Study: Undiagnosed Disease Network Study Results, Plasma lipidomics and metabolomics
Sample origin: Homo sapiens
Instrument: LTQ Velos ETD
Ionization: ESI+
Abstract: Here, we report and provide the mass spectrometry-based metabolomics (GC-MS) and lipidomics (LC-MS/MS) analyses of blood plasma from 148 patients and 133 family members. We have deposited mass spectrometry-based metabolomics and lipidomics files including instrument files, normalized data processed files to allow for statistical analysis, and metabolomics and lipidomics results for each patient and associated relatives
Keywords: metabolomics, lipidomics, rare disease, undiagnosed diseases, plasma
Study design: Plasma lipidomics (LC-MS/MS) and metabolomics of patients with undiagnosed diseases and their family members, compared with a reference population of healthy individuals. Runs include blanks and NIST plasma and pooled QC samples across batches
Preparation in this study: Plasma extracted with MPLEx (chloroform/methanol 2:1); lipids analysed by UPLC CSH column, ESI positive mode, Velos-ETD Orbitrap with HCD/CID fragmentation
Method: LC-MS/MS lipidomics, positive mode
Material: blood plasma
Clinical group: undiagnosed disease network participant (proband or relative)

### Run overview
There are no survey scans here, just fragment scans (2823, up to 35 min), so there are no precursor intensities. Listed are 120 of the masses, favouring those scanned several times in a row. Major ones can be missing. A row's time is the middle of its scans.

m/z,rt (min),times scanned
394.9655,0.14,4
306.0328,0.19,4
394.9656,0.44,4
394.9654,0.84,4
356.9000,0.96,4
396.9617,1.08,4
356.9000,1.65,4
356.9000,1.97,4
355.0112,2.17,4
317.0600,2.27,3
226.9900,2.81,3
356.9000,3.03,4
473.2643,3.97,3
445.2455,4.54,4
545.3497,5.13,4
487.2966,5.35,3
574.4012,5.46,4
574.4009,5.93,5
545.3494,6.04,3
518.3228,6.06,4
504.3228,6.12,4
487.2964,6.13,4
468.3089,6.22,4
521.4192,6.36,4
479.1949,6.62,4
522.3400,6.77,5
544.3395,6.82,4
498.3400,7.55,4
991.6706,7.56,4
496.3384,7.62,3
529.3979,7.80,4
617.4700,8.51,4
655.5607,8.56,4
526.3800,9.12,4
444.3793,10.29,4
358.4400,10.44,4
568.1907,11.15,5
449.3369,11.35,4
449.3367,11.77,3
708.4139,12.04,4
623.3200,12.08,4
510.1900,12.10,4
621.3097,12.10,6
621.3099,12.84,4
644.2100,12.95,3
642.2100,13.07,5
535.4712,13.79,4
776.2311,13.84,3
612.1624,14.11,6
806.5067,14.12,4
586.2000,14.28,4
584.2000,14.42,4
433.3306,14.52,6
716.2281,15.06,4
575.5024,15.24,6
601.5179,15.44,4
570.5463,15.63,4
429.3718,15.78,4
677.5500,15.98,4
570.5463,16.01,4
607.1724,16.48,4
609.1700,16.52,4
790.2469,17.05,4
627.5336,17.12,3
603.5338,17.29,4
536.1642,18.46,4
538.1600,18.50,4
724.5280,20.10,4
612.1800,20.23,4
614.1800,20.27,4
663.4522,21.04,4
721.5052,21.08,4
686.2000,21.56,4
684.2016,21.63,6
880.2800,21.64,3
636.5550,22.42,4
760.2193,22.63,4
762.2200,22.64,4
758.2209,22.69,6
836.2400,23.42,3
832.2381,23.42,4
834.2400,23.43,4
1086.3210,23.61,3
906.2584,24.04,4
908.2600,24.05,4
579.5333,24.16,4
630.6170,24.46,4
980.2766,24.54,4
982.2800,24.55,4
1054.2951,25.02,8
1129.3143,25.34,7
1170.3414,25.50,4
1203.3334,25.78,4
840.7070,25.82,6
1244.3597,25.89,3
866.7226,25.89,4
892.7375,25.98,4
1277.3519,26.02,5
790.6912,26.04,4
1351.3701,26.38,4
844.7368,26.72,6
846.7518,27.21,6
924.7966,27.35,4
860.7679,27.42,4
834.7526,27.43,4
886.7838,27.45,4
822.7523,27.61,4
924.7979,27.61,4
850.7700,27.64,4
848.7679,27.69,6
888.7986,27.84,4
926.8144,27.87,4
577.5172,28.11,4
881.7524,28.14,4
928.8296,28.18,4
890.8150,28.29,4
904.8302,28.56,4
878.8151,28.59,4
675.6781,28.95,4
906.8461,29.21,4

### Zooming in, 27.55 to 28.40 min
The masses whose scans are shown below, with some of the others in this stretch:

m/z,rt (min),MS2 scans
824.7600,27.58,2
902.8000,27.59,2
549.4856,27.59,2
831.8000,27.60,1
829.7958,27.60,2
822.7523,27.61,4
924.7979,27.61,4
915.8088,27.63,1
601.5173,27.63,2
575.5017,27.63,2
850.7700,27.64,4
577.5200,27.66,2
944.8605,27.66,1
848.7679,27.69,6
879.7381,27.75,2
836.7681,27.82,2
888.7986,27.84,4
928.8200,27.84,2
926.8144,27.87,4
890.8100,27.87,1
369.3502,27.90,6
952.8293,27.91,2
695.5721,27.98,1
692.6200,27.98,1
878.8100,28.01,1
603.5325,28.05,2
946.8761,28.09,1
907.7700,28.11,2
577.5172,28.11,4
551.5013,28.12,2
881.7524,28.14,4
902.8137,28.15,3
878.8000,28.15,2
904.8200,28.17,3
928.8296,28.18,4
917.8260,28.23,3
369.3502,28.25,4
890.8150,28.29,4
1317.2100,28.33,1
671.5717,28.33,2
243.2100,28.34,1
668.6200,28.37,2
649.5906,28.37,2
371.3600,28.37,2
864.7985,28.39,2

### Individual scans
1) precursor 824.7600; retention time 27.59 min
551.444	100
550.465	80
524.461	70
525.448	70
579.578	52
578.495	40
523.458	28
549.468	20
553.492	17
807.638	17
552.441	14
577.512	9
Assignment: Tentative composition C51H100NO6+. The selected precursor is its M+2 isotope peak.

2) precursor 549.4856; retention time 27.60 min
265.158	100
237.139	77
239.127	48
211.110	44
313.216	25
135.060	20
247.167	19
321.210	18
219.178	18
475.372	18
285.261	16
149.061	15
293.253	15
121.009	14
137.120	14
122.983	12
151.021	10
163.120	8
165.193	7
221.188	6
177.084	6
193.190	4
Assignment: The ion is C35H65O4+. A better scan would help confirm this.

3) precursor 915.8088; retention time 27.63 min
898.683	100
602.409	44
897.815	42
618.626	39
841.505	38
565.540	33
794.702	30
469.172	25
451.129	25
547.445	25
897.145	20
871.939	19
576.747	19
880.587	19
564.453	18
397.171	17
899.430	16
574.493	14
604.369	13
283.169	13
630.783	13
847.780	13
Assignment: Tentative composition C57H107N2O6+. Another ion of the same compound would help confirm this.

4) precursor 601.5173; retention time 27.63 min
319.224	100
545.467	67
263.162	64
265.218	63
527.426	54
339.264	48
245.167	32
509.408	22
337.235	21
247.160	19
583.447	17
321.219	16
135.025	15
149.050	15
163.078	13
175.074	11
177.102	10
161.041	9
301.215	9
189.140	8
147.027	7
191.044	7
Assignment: Tentative composition C39H69O4+. A better scan would help confirm this.

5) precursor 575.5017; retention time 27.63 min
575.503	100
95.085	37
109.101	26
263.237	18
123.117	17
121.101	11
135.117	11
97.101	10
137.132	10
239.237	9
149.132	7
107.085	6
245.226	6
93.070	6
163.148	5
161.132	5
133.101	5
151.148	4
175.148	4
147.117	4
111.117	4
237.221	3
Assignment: The ion is C37H67O4+. Confidence 0.99. Likely class: Glycerolipids.
Peak formulas, by exact mass:
  93.070 C7H9+
  95.085 C7H11+
  97.101 C7H13+
  107.085 C8H11+
  109.101 C8H13+
  111.117 C8H15+
  121.101 C9H13+
  123.117 C9H15+
  133.101 C10H13+
  135.117 C10H15+
  137.132 C10H17+
  147.117 C11H15+
  149.132 C11H17+
  151.148 C11H19+
  161.132 C12H17+
  163.148 C12H19+
  175.148 C13H19+
  237.221 C16H29O+
  239.237 C16H31O+
  245.226 C18H29+
  263.237 C18H31O+
  575.503 C37H67O4+ (precursor)

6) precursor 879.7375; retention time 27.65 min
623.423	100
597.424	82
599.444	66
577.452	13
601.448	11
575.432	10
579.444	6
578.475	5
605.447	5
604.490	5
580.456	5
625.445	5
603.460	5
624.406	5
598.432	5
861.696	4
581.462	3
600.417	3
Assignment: The ion is C55H100NaO6+. A better scan would help confirm this. Some main peaks are unassigned, so the spectrum may be mixed.

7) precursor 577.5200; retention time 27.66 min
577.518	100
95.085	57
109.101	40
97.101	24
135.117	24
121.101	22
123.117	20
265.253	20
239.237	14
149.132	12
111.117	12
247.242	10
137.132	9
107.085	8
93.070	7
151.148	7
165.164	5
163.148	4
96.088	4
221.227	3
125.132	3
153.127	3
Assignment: The ion is C37H69O4+. Confidence 1.00. Likely class: Glycerolipids.
Peak formulas, by exact mass:
  93.070 C7H9+
  95.085 C7H11+
  97.101 C7H13+
  107.085 C8H11+
  109.101 C8H13+
  111.117 C8H15+
  121.101 C9H13+
  123.117 C9H15+
  125.132 C9H17+
  135.117 C10H15+
  137.132 C10H17+
  149.132 C11H17+
  151.148 C11H19+
  153.127 C10H17O+
  163.148 C12H19+
  165.164 C12H21+
  221.227 C16H29+
  239.237 C16H31O+
  247.242 C18H31+
  265.253 C18H33O+
  577.518 C37H69O4+ (precursor)

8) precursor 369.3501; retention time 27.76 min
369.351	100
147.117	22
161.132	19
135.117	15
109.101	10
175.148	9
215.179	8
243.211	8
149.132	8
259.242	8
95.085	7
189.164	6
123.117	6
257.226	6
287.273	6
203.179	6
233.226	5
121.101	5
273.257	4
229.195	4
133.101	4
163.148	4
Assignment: The ion is C27H45+. Confidence 1.00.
Peak formulas, by exact mass:
  95.085 C7H11+
  109.101 C8H13+
  121.101 C9H13+
  123.117 C9H15+
  133.101 C10H13+
  135.117 C10H15+
  147.117 C11H15+
  149.132 C11H17+
  161.132 C12H17+
  163.148 C12H19+
  175.148 C13H19+
  189.164 C14H21+
  203.179 C15H23+
  215.179 C16H23+
  229.195 C17H25+
  233.226 C17H29+
  243.211 C18H27+
  257.226 C19H29+
  259.242 C19H31+
  273.257 C20H33+ (C7H12 lost)
  287.273 C21H35+ (C6H10 lost)
  369.351 C27H45+ (precursor)

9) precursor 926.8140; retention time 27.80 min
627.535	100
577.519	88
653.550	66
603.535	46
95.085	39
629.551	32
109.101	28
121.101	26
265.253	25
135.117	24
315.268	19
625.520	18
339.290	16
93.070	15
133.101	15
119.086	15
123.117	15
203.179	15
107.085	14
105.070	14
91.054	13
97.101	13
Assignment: [M+NH4]+ of TG 56:5, C59H104O6 (rule-based lipid annotation).
Peak formulas, by exact mass:
  91.054 C7H7+
  93.070 C7H9+
  95.085 C7H11+
  97.101 C7H13+
  105.070 C8H9+
  107.085 C8H11+
  109.101 C8H13+
  119.086 C9H11+
  121.101 C9H13+
  123.117 C9H15+
  133.101 C10H13+
  135.117 C10H15+
  203.179 C15H23+
  265.253 C18H33O+
  315.268 C22H35O+
  339.290 C21H39O3+
  577.519 C37H69O4+
  603.535 C39H71O4+
  625.520 C41H69O4+
  627.535 C41H71O4+
  629.551 C41H73O4+
  653.550 C43H73O4+

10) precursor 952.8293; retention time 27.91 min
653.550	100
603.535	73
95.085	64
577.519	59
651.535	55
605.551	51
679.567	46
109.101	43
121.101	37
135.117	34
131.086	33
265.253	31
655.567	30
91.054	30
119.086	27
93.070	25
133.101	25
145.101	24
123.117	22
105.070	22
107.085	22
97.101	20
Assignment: triacylglycerol; TG 58:6; C61H106O6; [M+NH4]+.
Peak formulas, by exact mass:
  91.054 C7H7+
  93.070 C7H9+
  95.085 C7H11+
  97.101 C7H13+
  105.070 C8H9+
  107.085 C8H11+
  109.101 C8H13+
  119.086 C9H11+
  121.101 C9H13+
  123.117 C9H15+
  131.086 C10H11+
  133.101 C10H13+
  135.117 C10H15+
  145.101 C11H13+
  265.253 C18H33O+
  577.519 C37H69O4+
  603.535 C39H71O4+
  605.551 C39H73O4+
  651.535 C43H71O4+
  653.550 C43H73O4+
  655.567 C43H75O4+
  679.567 C45H75O4+

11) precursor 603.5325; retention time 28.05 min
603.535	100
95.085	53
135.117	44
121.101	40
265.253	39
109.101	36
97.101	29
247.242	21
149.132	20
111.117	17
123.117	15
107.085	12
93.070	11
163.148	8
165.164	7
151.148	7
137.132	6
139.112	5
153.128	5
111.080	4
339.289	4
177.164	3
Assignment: The ion is C39H71O4+. Confidence 1.00. Likely class: Glycerolipids.
Peak formulas, by exact mass:
  93.070 C7H9+
  95.085 C7H11+
  97.101 C7H13+
  107.085 C8H11+
  109.101 C8H13+
  111.080 C7H11O+
  111.117 C8H15+
  121.101 C9H13+
  123.117 C9H15+
  135.117 C10H15+
  137.132 C10H17+
  139.112 C9H15O+
  149.132 C11H17+
  151.148 C11H19+
  153.128 C10H17O+
  163.148 C12H19+
  165.164 C12H21+
  177.164 C13H21+
  247.242 C18H31+
  265.253 C18H33O+
  339.289 C21H39O3+
  603.535 C39H71O4+ (precursor)

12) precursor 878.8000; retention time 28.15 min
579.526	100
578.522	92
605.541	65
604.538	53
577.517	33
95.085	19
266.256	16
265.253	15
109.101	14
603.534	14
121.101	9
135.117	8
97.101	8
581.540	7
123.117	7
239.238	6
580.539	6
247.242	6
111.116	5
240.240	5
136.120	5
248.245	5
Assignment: Low-mass fragments fit 135.117 C10H15+, 123.117 C9H15+, 121.101 C9H13+, 111.116 C8H15+, 109.101 C8H13+, 97.101 C7H13+, 95.085 C7H11+. Formula: undetermined. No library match.

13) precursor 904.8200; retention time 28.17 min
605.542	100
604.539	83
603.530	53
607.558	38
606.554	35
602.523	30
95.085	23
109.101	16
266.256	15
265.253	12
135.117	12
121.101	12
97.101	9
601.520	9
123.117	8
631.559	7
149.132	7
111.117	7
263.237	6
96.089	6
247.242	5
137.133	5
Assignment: Tentative composition C57H108NO6+. The selected precursor is its M+2 isotope peak.

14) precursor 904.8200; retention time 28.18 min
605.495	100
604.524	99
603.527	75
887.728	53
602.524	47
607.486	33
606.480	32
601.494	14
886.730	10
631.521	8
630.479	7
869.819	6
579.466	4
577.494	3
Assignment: The ion is C57H108NO6+. The selected precursor is its M+2 isotope peak.

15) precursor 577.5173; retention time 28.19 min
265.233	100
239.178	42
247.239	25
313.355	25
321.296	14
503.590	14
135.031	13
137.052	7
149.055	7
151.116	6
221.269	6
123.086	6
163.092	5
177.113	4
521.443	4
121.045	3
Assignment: Tentative composition C37H69O4+. A better scan would help confirm this. Some main peaks are unassigned, so the spectrum may be mixed.

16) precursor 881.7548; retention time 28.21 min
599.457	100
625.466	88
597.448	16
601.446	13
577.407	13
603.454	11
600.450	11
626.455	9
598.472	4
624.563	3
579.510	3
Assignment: The ion is C55H102NaO6+. A better scan would help confirm this. Some main peaks are unassigned, so the spectrum may be mixed.

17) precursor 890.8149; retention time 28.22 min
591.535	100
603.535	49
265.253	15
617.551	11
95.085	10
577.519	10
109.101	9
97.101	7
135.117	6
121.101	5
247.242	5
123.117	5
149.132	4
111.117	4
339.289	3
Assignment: Level 3: TG 53:2 | C56H104O6 | [M+NH4]+.
Peak formulas, by exact mass:
  95.085 C7H11+
  97.101 C7H13+
  109.101 C8H13+
  121.101 C9H13+
  123.117 C9H15+
  135.117 C10H15+
  247.242 C18H31+
  265.253 C18H33O+
  577.519 C37H69O4+
  591.535 C38H71O4+
  603.535 C39H71O4+
  617.551 C40H73O4+

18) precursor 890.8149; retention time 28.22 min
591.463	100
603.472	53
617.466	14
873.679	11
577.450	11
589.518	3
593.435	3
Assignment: The ion is C56H108NO6+. A better scan would help confirm this. Some main peaks are unassigned, so the spectrum may be mixed.

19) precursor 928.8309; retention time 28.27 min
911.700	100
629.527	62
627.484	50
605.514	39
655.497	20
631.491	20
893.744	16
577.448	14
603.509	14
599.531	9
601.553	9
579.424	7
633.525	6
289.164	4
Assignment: Tentative composition C59H110NO6+. Some main peaks are unassigned, so the spectrum may be mixed.

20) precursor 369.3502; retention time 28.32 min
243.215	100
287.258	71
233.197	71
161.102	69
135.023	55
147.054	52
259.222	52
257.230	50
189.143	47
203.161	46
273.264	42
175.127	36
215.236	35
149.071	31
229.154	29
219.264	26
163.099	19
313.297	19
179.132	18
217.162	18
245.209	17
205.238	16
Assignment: Tentative composition C27H45+. A better scan would help confirm this. Some main peaks are unassigned, so the spectrum may be mixed.

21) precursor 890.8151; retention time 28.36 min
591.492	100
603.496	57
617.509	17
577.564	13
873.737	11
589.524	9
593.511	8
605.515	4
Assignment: The ion is C56H108NO6+. A better scan would help confirm this. Some main peaks are unassigned, so the spectrum may be mixed.

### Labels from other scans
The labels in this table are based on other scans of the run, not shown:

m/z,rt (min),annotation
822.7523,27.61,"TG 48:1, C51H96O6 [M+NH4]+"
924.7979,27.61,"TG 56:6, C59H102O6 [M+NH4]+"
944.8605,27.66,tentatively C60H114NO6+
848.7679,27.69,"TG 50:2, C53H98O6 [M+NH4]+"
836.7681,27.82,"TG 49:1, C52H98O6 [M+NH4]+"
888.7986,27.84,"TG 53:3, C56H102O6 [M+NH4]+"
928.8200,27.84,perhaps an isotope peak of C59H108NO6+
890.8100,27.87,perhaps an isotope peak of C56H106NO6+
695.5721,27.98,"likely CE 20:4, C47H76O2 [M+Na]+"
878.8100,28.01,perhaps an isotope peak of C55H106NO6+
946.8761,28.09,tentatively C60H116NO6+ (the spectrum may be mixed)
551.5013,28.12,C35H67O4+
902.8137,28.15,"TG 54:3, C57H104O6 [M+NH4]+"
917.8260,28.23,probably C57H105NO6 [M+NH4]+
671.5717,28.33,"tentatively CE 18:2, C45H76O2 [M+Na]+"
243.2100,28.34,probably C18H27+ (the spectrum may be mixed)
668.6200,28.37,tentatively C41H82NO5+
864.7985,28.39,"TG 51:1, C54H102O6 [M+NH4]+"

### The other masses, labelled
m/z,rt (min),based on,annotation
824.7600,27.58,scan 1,perhaps an isotope peak of C51H100NO6+
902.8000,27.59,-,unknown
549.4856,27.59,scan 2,probably C35H65O4+
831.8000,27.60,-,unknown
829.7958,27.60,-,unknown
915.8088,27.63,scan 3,tentatively C57H107N2O6+
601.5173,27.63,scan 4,tentatively C39H69O4+
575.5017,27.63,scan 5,C37H67O4+
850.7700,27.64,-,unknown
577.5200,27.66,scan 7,C37H69O4+
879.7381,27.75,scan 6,probably C55H100NaO6+ (the spectrum may be mixed)
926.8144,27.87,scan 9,"TG 56:5, C59H104O6 [M+NH4]+"
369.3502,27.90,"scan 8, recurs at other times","C27H45+ (perhaps background, or a peak's tail)"
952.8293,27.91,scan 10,"TG 58:6, C61H106O6 [M+NH4]+"
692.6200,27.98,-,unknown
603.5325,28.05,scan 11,C39H71O4+
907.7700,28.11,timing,probably [M+Na]+ of the molecule that gives 902.8137 (TG 54:3)
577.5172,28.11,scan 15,tentatively C37H69O4+ (the spectrum may be mixed)
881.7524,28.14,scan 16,probably C55H102NaO6+ (the spectrum may be mixed)
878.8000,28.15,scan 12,unknown
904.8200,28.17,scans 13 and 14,perhaps an isotope peak of C57H108NO6+
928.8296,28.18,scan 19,tentatively C59H110NO6+ (the spectrum may be mixed)
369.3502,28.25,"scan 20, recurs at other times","tentatively C27H45+ (the spectrum may be mixed) (perhaps background, or a peak's tail)"
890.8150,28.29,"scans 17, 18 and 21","TG 53:2, C56H104O6 [M+NH4]+"
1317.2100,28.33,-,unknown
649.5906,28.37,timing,probably [M+H]+ of the molecule that gives 671.5717 (tentatively CE 18:2)
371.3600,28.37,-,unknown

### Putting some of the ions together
- At 28.15 min, 2 masses probably come from one molecule, TG 54:3 (C57H104O6): 902.8137 [M+NH4]+ and 907.7700 [M+Na]+.
- At 28.33 min, 2 masses probably come from one molecule, tentatively CE 18:2 (C45H76O2): 671.5717 [M+Na]+ and 649.5906 [M+H]+.